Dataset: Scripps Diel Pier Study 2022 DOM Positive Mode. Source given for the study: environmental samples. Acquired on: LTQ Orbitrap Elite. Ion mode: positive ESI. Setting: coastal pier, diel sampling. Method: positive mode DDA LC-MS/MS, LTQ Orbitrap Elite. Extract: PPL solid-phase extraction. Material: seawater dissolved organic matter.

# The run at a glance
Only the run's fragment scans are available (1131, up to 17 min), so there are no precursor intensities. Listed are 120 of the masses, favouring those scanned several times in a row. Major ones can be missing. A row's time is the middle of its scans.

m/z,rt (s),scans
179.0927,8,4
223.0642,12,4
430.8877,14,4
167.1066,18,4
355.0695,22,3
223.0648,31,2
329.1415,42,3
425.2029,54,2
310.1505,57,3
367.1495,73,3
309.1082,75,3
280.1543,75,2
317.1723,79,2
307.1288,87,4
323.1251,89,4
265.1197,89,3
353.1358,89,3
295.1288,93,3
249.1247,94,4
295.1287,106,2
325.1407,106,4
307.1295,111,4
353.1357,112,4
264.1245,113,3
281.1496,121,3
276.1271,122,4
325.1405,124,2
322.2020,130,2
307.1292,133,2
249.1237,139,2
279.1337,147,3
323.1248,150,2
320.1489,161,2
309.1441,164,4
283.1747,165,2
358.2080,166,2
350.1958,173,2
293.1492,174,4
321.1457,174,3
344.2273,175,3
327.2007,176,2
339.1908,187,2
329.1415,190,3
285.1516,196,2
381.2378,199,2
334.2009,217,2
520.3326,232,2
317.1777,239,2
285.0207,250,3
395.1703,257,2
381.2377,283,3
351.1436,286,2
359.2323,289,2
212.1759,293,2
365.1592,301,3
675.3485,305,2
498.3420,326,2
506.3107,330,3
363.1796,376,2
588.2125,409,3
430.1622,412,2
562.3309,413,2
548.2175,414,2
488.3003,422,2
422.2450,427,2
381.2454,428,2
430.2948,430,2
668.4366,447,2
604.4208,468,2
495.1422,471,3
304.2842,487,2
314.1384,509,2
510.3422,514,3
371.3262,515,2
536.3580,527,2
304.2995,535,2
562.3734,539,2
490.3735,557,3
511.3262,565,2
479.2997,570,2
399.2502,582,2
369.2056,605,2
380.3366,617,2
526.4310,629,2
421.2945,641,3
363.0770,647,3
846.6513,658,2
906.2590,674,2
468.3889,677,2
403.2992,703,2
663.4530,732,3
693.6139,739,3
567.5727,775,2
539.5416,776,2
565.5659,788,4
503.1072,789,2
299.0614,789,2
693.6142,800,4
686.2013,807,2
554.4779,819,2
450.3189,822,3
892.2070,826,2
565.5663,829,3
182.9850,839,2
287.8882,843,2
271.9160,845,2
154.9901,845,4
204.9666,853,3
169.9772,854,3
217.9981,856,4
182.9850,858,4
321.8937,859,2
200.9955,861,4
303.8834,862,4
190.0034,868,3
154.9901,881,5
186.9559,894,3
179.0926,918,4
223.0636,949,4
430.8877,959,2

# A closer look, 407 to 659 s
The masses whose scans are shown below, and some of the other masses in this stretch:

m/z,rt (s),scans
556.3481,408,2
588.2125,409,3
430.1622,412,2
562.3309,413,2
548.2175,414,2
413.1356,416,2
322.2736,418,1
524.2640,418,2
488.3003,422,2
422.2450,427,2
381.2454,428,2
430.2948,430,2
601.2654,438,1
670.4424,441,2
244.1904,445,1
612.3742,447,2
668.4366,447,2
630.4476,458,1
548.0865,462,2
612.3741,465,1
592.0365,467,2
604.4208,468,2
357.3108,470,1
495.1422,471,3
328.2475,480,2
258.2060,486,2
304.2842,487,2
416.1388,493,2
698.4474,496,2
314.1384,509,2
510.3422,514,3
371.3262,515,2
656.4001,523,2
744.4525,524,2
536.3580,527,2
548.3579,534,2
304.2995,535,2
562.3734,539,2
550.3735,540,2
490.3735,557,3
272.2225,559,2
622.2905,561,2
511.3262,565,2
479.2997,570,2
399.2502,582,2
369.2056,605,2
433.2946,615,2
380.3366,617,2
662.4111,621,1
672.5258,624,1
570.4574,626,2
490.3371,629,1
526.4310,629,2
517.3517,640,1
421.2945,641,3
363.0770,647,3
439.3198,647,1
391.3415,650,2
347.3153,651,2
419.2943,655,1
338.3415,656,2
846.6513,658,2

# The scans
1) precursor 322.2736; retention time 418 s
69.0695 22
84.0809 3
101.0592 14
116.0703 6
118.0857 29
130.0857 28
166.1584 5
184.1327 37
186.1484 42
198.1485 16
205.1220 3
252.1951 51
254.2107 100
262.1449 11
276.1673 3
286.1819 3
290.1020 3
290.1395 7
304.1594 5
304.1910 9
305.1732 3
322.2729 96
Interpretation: Ion formula C20H36NO2+; adduct and structure open.
Assigned peaks: 69.0695 = C5H9+; 101.0592 = C5H9O2+; 116.0703 = C5H10NO2+; 118.0857 = C5H12NO2+; 130.0857 = C6H12NO2+ loss of C14H24; 166.1584 = C11H20N+ loss of C9H16O2; 184.1327 = C10H18NO2+ loss of C10H18; 186.1484 = C10H20NO2+ loss of C10H16; 198.1485 = C11H20NO2+ loss of C9H16; 252.1951 = C15H26NO2+ loss of C5H10; 254.2107 = C15H28NO2+ loss of C5H8; 322.2729 = precursor

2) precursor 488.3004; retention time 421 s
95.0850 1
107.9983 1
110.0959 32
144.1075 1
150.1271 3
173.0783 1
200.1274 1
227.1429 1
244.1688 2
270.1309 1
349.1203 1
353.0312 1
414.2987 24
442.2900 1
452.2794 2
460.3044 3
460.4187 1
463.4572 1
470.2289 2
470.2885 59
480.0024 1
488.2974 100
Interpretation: Ion formula C28H42NO6+; adduct and structure open.
Assigned peaks: 110.0959 = C7H12N+; 150.1271 = C10H16N+; 414.2987 = C26H40NO3+ loss of C2H2O3; 460.3044 = C27H42NO5+ loss of CO; 470.2885 = C28H40NO5+ loss of H2O; 488.2974 = precursor

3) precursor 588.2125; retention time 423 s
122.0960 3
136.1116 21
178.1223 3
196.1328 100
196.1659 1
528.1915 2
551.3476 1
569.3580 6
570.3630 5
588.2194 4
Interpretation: Level 4: C22H38NO17+.
Assigned peaks: 136.1116 = C9H14N+; 196.1328 = C11H18NO2+

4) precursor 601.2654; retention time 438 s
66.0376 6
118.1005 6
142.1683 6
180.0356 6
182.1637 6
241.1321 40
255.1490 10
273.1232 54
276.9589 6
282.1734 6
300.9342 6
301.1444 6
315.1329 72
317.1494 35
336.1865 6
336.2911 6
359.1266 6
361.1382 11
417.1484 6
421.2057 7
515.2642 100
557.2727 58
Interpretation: C33H37N4O7+; most likely C33H36N4O7 as [M+H]+. No structure assigned. Class: Tetrapyrroles and derivatives.
Assigned peaks: 182.1637 = C10H20N3+; 241.1321 = C15H17N2O+; 255.1490 = C16H19N2O+; 273.1232 = C15H17N2O3+; 301.1444 = C19H17N4+; 315.1329 = C17H19N2O4+; 317.1494 = C17H21N2O4+; 359.1266 = C23H19O4+; 361.1382 = C18H21N2O6+; 421.2057 = C20H29N4O6+ loss of C13H8O; 515.2642 = C30H35N4O4+ loss of C3H2O3; 557.2727 = C32H37N4O5+ loss of CO2

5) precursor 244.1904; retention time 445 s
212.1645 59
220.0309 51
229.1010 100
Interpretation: Ion formula C13H26NO3+; adduct and structure open.

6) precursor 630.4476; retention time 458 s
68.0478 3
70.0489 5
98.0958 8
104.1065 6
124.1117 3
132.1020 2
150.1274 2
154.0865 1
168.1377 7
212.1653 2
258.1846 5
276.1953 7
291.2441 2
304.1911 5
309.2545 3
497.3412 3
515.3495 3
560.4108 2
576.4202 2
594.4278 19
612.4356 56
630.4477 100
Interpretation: Ion formula C36H60N3O6+; adduct and structure open.
Assigned peaks: 98.0958 = C6H12N+; 104.1065 = C5H14NO+; 124.1117 = C8H14N+; 150.1274 = C10H16N+; 168.1377 = C10H18NO+; 258.1846 = C17H24NO+; 276.1953 = C17H26NO2+; 515.3495 = C35H47O3+; 612.4356 = C36H58N3O5+ loss of H2O; 630.4477 = precursor

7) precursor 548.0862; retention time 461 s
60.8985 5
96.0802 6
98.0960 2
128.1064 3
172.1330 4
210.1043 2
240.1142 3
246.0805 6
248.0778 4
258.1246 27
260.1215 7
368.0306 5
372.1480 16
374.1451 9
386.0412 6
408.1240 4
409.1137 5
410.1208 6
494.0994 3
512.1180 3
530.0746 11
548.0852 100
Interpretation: Formula only (level 4): C18H20FN9O6S, [M+K]+.
Assigned peaks: 96.0802 = C6H10N+; 98.0960 = C6H12N+; 128.1064 = C7H14NO+; 408.1240 = C16H19FN7O3S+ loss of C2HKN2O3; 410.1208 = C15H17FN7O6+ loss of C3H3KN2S; 494.0994 = C17H17FN9O6S+ loss of CH3K; 530.0746 = C18H18FKN9O5S+ loss of H2O; 548.0852 = precursor

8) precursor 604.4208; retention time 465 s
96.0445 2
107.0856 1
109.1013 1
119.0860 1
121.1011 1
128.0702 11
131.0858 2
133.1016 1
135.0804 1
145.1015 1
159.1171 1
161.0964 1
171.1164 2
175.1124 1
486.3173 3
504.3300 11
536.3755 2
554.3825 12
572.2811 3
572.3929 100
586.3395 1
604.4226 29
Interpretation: Ion formula C35H58NO7+; adduct and structure open.
Assigned peaks: 128.0702 = C6H10NO2+; 504.3300 = C29H46NO6+ loss of C6H12O; 554.3825 = C34H52NO5+; 572.3929 = C34H54NO6+ loss of CH4O; 604.4226 = precursor

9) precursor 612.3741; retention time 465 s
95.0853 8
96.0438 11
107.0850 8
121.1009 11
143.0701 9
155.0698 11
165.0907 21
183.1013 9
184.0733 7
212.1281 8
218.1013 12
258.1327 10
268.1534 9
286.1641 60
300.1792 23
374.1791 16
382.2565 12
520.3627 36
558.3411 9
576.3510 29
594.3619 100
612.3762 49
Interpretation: Best ion formula, uncertain: C32H54NO10+.
Assigned peaks: 95.0853 = C7H11+; 96.0438 = C5H6NO+; 107.0850 = C8H11+; 121.1009 = C9H13+; 143.0701 = C7H11O3+; 155.0698 = C8H11O3+; 165.0907 = C10H13O2+; 183.1013 = C10H15O3+; 212.1281 = C11H18NO3+; 218.1013 = C9H16NO5+; 258.1327 = C12H20NO5+; 268.1534 = C14H22NO4+; 286.1641 = C14H24NO5+; 300.1792 = C15H26NO5+; 374.1791 = C17H28NO8+; 382.2565 = C21H36NO5+; 520.3627 = C30H50NO6+ loss of C2H4O4; 558.3411 = C32H48NO7+ loss of 3 H2O; 576.3510 = C32H50NO8+ loss of 2 H2O; 594.3619 = C32H52NO9+ loss of H2O; 612.3762 = precursor

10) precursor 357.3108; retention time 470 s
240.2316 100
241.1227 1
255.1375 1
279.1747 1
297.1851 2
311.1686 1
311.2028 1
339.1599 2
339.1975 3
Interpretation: Ion formula C20H41N2O3+; adduct and structure open.
Structure candidates for C20H41N2O3 [M]+, most likely first: CCCCCCCCCCCC(=O)NCCC[N+](C)(C)CC(=O)OC: 0.11; other: 0.89
Assigned peaks: 240.2316 = C15H30NO+ loss of C5H11NO2

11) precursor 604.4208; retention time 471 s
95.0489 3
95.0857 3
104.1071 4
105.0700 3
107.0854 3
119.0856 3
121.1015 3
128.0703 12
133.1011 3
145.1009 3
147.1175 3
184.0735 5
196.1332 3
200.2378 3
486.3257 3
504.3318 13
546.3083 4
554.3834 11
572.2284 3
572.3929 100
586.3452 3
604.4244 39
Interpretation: Ion formula C35H58NO7+; adduct and structure open.
Assigned peaks: 104.1071 = C5H14NO+; 128.0703 = C6H10NO2+; 554.3834 = C34H52NO5+; 572.3929 = C34H54NO6+ loss of CH4O; 604.4244 = precursor

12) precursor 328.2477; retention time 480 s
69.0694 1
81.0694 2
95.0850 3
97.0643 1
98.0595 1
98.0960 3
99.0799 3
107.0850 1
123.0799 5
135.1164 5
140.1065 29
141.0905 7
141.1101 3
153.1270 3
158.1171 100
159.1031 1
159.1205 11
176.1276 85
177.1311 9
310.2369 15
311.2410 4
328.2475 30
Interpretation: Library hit: CC(C)CC1NC(=O)CCCCCCCC(C)OC(=O)CC1O; C18H33NO4; [M+H]+.
Assigned peaks: 107.0850 = C8H11+; 123.0799 = C8H11O+; 135.1164 = C10H15+ loss of C8H19NO4; 140.1065 = C8H14NO+ loss of C10H20O3; 158.1171 = C8H16NO2+ loss of C10H18O2; 176.1276 = C8H18NO3+ loss of C10H16O; 310.2369 = C18H32NO3+ loss of H2O; 328.2475 = precursor

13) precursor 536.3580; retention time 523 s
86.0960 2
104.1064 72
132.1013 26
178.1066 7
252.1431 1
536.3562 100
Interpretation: Formula only (level 4): C30H49NO7, [M+H]+.
Assigned peaks: 104.1064 = C5H14NO+; 132.1013 = C6H14NO2+; 178.1066 = C7H16NO4+; 536.3562 = precursor

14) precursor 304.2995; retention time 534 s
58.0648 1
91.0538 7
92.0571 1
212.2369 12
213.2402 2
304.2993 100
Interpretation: Benzododecinium, CCCCCCCCCCCC[N+](C)(C)Cc1ccccc1 or a close isomer (C21H38N, [M]+). Class: Benzene and substituted derivatives.
Assigned peaks: 58.0648 = C3H8N+; 91.0538 = C7H7+; 212.2369 = C14H30N+ loss of C7H8; 304.2993 = precursor

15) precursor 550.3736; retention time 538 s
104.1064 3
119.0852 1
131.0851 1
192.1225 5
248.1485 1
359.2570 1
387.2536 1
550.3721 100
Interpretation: Level 4: C31H52NO7+.
Assigned peaks: 104.1064 = C5H14NO+; 119.0852 = C9H11+; 131.0851 = C10H11+; 192.1225 = C8H18NO4+; 248.1485 = C11H22NO5+; 359.2570 = C23H35O3+ loss of C8H17NO4; 550.3721 = precursor

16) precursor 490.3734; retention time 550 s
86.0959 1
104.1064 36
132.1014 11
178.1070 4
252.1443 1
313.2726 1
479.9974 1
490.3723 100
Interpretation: Ion formula C26H52NO7+; adduct and structure open.
Assigned peaks: 104.1064 = C5H14NO+; 132.1014 = C6H14NO2+; 178.1070 = C7H16NO4+; 490.3723 = precursor

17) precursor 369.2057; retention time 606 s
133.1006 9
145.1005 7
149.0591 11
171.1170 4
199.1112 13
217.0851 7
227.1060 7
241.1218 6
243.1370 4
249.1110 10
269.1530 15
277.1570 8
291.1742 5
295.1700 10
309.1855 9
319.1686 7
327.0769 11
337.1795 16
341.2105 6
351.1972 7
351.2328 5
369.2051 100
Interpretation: Ion formula C23H29O4+; adduct and structure open.
Assigned peaks: 133.1006 = C10H13+; 145.1005 = C11H13+; 149.0591 = C9H9O2+; 171.1170 = C13H15+ loss of C10H14O4; 199.1112 = C14H15O+ loss of C9H14O3; 217.0851 = C13H13O3+ loss of C10H16O; 227.1060 = C15H15O2+ loss of C8H14O2; 241.1218 = C16H17O2+ loss of C7H12O2; 243.1370 = C16H19O2+ loss of C7H10O2; 249.1110 = C14H17O4+ loss of C9H12; 269.1530 = C18H21O2+ loss of C5H8O2; 277.1570 = C20H21O+ loss of C3H8O3; 291.1742 = C21H23O+ loss of C2H6O3; 319.1686 = C22H23O2+; 337.1795 = C22H25O3+ loss of CH4O; 341.2105 = C22H29O3+ loss of CO; 369.2051 = precursor

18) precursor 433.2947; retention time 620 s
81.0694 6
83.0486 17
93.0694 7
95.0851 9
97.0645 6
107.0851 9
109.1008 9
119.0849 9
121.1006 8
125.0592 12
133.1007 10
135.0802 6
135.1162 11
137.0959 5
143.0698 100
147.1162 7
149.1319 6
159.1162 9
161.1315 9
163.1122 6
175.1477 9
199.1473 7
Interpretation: Ion formula C26H41O5+; adduct and structure open.
Assigned peaks: 81.0694 = C6H9+; 83.0486 = C5H7O+; 93.0694 = C7H9+; 95.0851 = C7H11+; 97.0645 = C6H9O+; 107.0851 = C8H11+; 109.1008 = C8H13+; 119.0849 = C9H11+; 121.1006 = C9H13+; 125.0592 = C7H9O2+; 133.1007 = C10H13+; 135.0802 = C9H11O+; 135.1162 = C10H15+; 137.0959 = C9H13O+; 143.0698 = C7H11O3+; 147.1162 = C11H15+; 149.1319 = C11H17+; 159.1162 = C12H15+; 161.1315 = C12H17+; 175.1477 = C13H19+; 199.1473 = C15H19+

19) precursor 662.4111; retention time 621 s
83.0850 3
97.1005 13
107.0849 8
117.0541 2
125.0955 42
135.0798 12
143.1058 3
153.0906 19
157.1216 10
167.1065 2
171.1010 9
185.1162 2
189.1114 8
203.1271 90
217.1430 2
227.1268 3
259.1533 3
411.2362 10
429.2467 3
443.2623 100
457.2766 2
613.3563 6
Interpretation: C33H60NO12+; most likely C33H56O12 as [M+NH4]+. No structure assigned.
Structure candidates for C33H56O12 [M+NH4]+, most likely first: COC(=O)CCCCCCCC(=O)OCC(COC(=O)CCCCCCCC(=O)OC)OC(=O)CCCCCCCC(=O)OC (in silico): 0.17; other: 0.83
Assigned peaks: 97.1005 = C7H13+; 107.0849 = C8H11+; 125.0955 = C8H13O+; 135.0798 = C9H11O+; 153.0906 = C9H13O2+; 157.1216 = C9H17O2+; 171.1010 = C9H15O3+; 189.1114 = C9H17O4+; 203.1271 = C10H19O4+; 411.2362 = C22H35O7+; 443.2623 = C23H39O8+; 613.3563 = C32H53O11+

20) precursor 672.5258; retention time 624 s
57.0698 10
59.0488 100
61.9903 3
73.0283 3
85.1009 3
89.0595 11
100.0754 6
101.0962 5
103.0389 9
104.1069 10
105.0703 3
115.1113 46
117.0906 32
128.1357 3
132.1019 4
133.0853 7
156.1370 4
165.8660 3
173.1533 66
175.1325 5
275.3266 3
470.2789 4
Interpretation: C34H74NO11+; most likely C34H70O11 as [M+NH4]+. No structure assigned. Class: Organooxygen compounds.
Structure candidates for C34H70O11 [M+NH4]+, most likely first: CCCCOC(C)COC(C)COC(C)COC(C)COC(C)COC(C)COC(C)COC(C)COC(C)COC(C)CO: 0.20; CCCCOCC(C)OCC(C)OCC(C)OCC(C)OCC(C)OCC(C)OCC(C)OCC(C)OCC(C)OCC(C)O (in silico): 0.18; other: 0.62
Assigned peaks: 57.0698 = C4H9+; 59.0488 = C3H7O+; 89.0595 = C4H9O2+; 101.0962 = C6H13O+; 103.0389 = C4H7O3+; 115.1113 = C7H15O+; 117.0906 = C6H13O2+; 133.0853 = C6H13O3+; 173.1533 = C10H21O2+; 175.1325 = C9H19O3+

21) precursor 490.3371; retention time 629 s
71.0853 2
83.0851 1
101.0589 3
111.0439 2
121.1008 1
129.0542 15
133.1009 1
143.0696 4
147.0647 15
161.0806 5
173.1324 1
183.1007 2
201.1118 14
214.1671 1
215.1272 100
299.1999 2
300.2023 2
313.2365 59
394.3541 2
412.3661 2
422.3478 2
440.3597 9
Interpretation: C25H48NO8+; most likely C25H44O8 as [M+NH4]+. No structure assigned.
Assigned peaks: 129.0542 = C6H9O3+; 147.0647 = C6H11O4+; 161.0806 = C7H13O4+; 201.1118 = C10H17O4+; 215.1272 = C11H19O4+; 313.2365 = C18H33O4+ loss of C7H15NO4

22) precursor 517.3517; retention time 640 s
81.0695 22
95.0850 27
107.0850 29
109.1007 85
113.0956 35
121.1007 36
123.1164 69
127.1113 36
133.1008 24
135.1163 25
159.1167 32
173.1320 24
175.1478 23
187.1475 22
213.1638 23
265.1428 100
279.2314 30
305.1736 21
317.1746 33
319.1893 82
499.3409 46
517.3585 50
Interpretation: Ion formula C31H49O6+; adduct and structure open.
Assigned peaks: 81.0695 = C6H9+; 95.0850 = C7H11+; 107.0850 = C8H11+; 109.1007 = C8H13+; 113.0956 = C7H13O+; 121.1007 = C9H13+; 123.1164 = C9H15+; 127.1113 = C8H15O+; 133.1008 = C10H13+; 135.1163 = C10H15+; 159.1167 = C12H15+; 173.1320 = C13H17+; 175.1478 = C13H19+; 187.1475 = C14H19+; 213.1638 = C16H21+; 265.1428 = C15H21O4+; 279.2314 = C18H31O2+; 305.1736 = C18H25O4+; 319.1893 = C19H27O4+ loss of C12H22O2; 499.3409 = C31H47O5+ loss of H2O

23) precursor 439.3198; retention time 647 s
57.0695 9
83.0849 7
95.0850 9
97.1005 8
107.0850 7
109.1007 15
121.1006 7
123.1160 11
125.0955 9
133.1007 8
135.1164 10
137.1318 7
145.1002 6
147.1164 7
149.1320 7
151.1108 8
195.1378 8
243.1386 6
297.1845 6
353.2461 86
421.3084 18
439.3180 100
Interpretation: Best ion formula, uncertain: C29H43O3+.
Assigned peaks: 57.0695 = C4H9+; 83.0849 = C6H11+; 95.0850 = C7H11+; 97.1005 = C7H13+; 107.0850 = C8H11+; 109.1007 = C8H13+; 121.1006 = C9H13+; 123.1160 = C9H15+; 125.0955 = C8H13O+; 133.1007 = C10H13+; 135.1164 = C10H15+; 137.1318 = C10H17+; 145.1002 = C11H13+; 147.1164 = C11H15+; 149.1320 = C11H17+; 151.1108 = C10H15O+; 195.1378 = C12H19O2+; 297.1845 = C20H25O2+ loss of C9H18O; 353.2461 = C24H33O2+ loss of C5H10O; 421.3084 = C29H41O2+ loss of H2O; 439.3180 = precursor

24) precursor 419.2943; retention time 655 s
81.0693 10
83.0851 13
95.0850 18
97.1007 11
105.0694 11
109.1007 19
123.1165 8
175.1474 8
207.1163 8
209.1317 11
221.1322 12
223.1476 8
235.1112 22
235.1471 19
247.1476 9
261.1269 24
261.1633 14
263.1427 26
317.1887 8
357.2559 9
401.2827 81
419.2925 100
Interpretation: Ion formula C29H39O2+; adduct and structure open.
Assigned peaks: 81.0693 = C6H9+; 83.0851 = C6H11+; 95.0850 = C7H11+; 97.1007 = C7H13+; 105.0694 = C8H9+; 109.1007 = C8H13+; 123.1165 = C9H15+; 175.1474 = C13H19+; 207.1163 = C16H15+; 209.1317 = C16H17+; 221.1322 = C17H17+ loss of C12H22O2; 223.1476 = C17H19+ loss of C12H20O2; 235.1112 = C17H15O+ loss of C12H24O; 235.1471 = C18H19+ loss of C11H20O2; 247.1476 = C19H19+ loss of C10H20O2; 261.1269 = C19H17O+ loss of C10H22O; 261.1633 = C20H21+ loss of C9H18O2; 263.1427 = C19H19O+ loss of C10H20O; 317.1887 = C23H25O+ loss of C6H14O; 357.2559 = C27H33+ loss of C2H6O2; 401.2827 = C29H37O+ loss of H2O; 419.2925 = precursor

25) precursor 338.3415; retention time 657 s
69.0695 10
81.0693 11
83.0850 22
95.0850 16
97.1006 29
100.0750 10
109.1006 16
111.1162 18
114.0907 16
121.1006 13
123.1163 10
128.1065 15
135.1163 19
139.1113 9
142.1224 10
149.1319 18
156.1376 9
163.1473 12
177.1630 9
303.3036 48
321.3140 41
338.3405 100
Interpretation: C22H44NO+; most likely C22H43NO as [M+H]+. No structure assigned. Class: Fatty Acyls.
Assigned peaks: 69.0695 = C5H9+; 81.0693 = C6H9+; 83.0850 = C6H11+; 95.0850 = C7H11+; 97.1006 = C7H13+; 100.0750 = C5H10NO+; 109.1006 = C8H13+; 111.1162 = C8H15+; 114.0907 = C6H12NO+; 121.1006 = C9H13+; 123.1163 = C9H15+; 128.1065 = C7H14NO+; 135.1163 = C10H15+; 139.1113 = C9H15O+ loss of C13H29N; 142.1224 = C8H16NO+ loss of C14H28; 149.1319 = C11H17+; 156.1376 = C9H18NO+ loss of C13H26; 163.1473 = C12H19+; 177.1630 = C13H21+; 303.3036 = C22H39+ loss of H2O + NH3; 321.3140 = C22H41O+ loss of NH3; 338.3405 = precursor

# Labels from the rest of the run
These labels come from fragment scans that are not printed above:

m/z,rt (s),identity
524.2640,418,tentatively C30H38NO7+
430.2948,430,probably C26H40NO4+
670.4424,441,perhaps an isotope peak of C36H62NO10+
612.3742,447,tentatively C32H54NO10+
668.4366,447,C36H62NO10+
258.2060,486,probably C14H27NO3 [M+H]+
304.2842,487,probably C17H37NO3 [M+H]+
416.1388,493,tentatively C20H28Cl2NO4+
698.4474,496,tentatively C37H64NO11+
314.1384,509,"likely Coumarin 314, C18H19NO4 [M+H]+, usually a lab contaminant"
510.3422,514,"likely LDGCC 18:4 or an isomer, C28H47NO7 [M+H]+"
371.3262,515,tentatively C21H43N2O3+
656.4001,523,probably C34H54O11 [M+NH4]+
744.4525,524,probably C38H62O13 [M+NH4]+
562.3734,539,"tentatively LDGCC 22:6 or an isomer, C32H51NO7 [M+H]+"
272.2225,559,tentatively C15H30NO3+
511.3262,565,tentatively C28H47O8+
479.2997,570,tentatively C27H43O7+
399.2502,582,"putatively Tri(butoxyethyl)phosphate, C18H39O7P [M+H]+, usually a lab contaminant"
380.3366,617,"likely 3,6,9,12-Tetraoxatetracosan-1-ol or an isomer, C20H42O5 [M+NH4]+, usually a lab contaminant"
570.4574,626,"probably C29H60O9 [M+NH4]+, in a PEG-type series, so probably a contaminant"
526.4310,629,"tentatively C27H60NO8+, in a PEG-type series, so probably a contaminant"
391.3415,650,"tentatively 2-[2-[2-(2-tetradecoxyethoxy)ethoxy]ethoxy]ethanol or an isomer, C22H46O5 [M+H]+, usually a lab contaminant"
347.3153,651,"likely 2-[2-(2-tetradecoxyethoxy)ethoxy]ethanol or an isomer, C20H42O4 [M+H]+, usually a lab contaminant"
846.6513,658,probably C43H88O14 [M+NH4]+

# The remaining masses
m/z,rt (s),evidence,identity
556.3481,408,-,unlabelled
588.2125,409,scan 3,C22H38NO17+
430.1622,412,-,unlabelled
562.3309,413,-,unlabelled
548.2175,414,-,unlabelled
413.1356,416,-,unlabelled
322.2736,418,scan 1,C20H36NO2+
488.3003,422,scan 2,C28H42NO6+
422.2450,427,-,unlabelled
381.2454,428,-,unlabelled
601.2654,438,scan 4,probably C33H36N4O7 [M+H]+
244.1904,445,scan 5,probably C13H26NO3+
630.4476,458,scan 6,C36H60N3O6+
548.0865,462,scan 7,probably C18H20FN9O6S [M+K]+
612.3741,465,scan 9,tentatively C32H54NO10+
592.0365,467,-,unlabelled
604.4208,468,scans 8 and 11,C35H58NO7+
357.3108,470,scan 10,C20H41N2O3+
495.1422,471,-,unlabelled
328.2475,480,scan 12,"putatively CC(C)CC1NC(=O)CCCCCCCC(C)OC(=O)CC1O, C18H33NO4 [M+H]+"
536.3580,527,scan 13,probably C30H49NO7 [M+H]+
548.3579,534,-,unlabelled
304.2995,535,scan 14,"Benzododecinium or an isomer, C21H38N [M]+, usually a lab contaminant"
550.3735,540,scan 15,C31H52NO7+
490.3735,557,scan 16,C26H52NO7+
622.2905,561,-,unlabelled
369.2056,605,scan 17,C23H29O4+
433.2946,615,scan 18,C26H41O5+
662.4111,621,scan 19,probably C33H56O12 [M+NH4]+
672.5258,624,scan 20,probably C34H70O11 [M+NH4]+
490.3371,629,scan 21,probably C25H44O8 [M+NH4]+
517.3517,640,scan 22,C31H49O6+
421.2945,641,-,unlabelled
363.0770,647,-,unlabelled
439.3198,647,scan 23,tentatively C29H43O3+
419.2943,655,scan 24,C29H39O2+
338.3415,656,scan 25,probably C22H43NO [M+H]+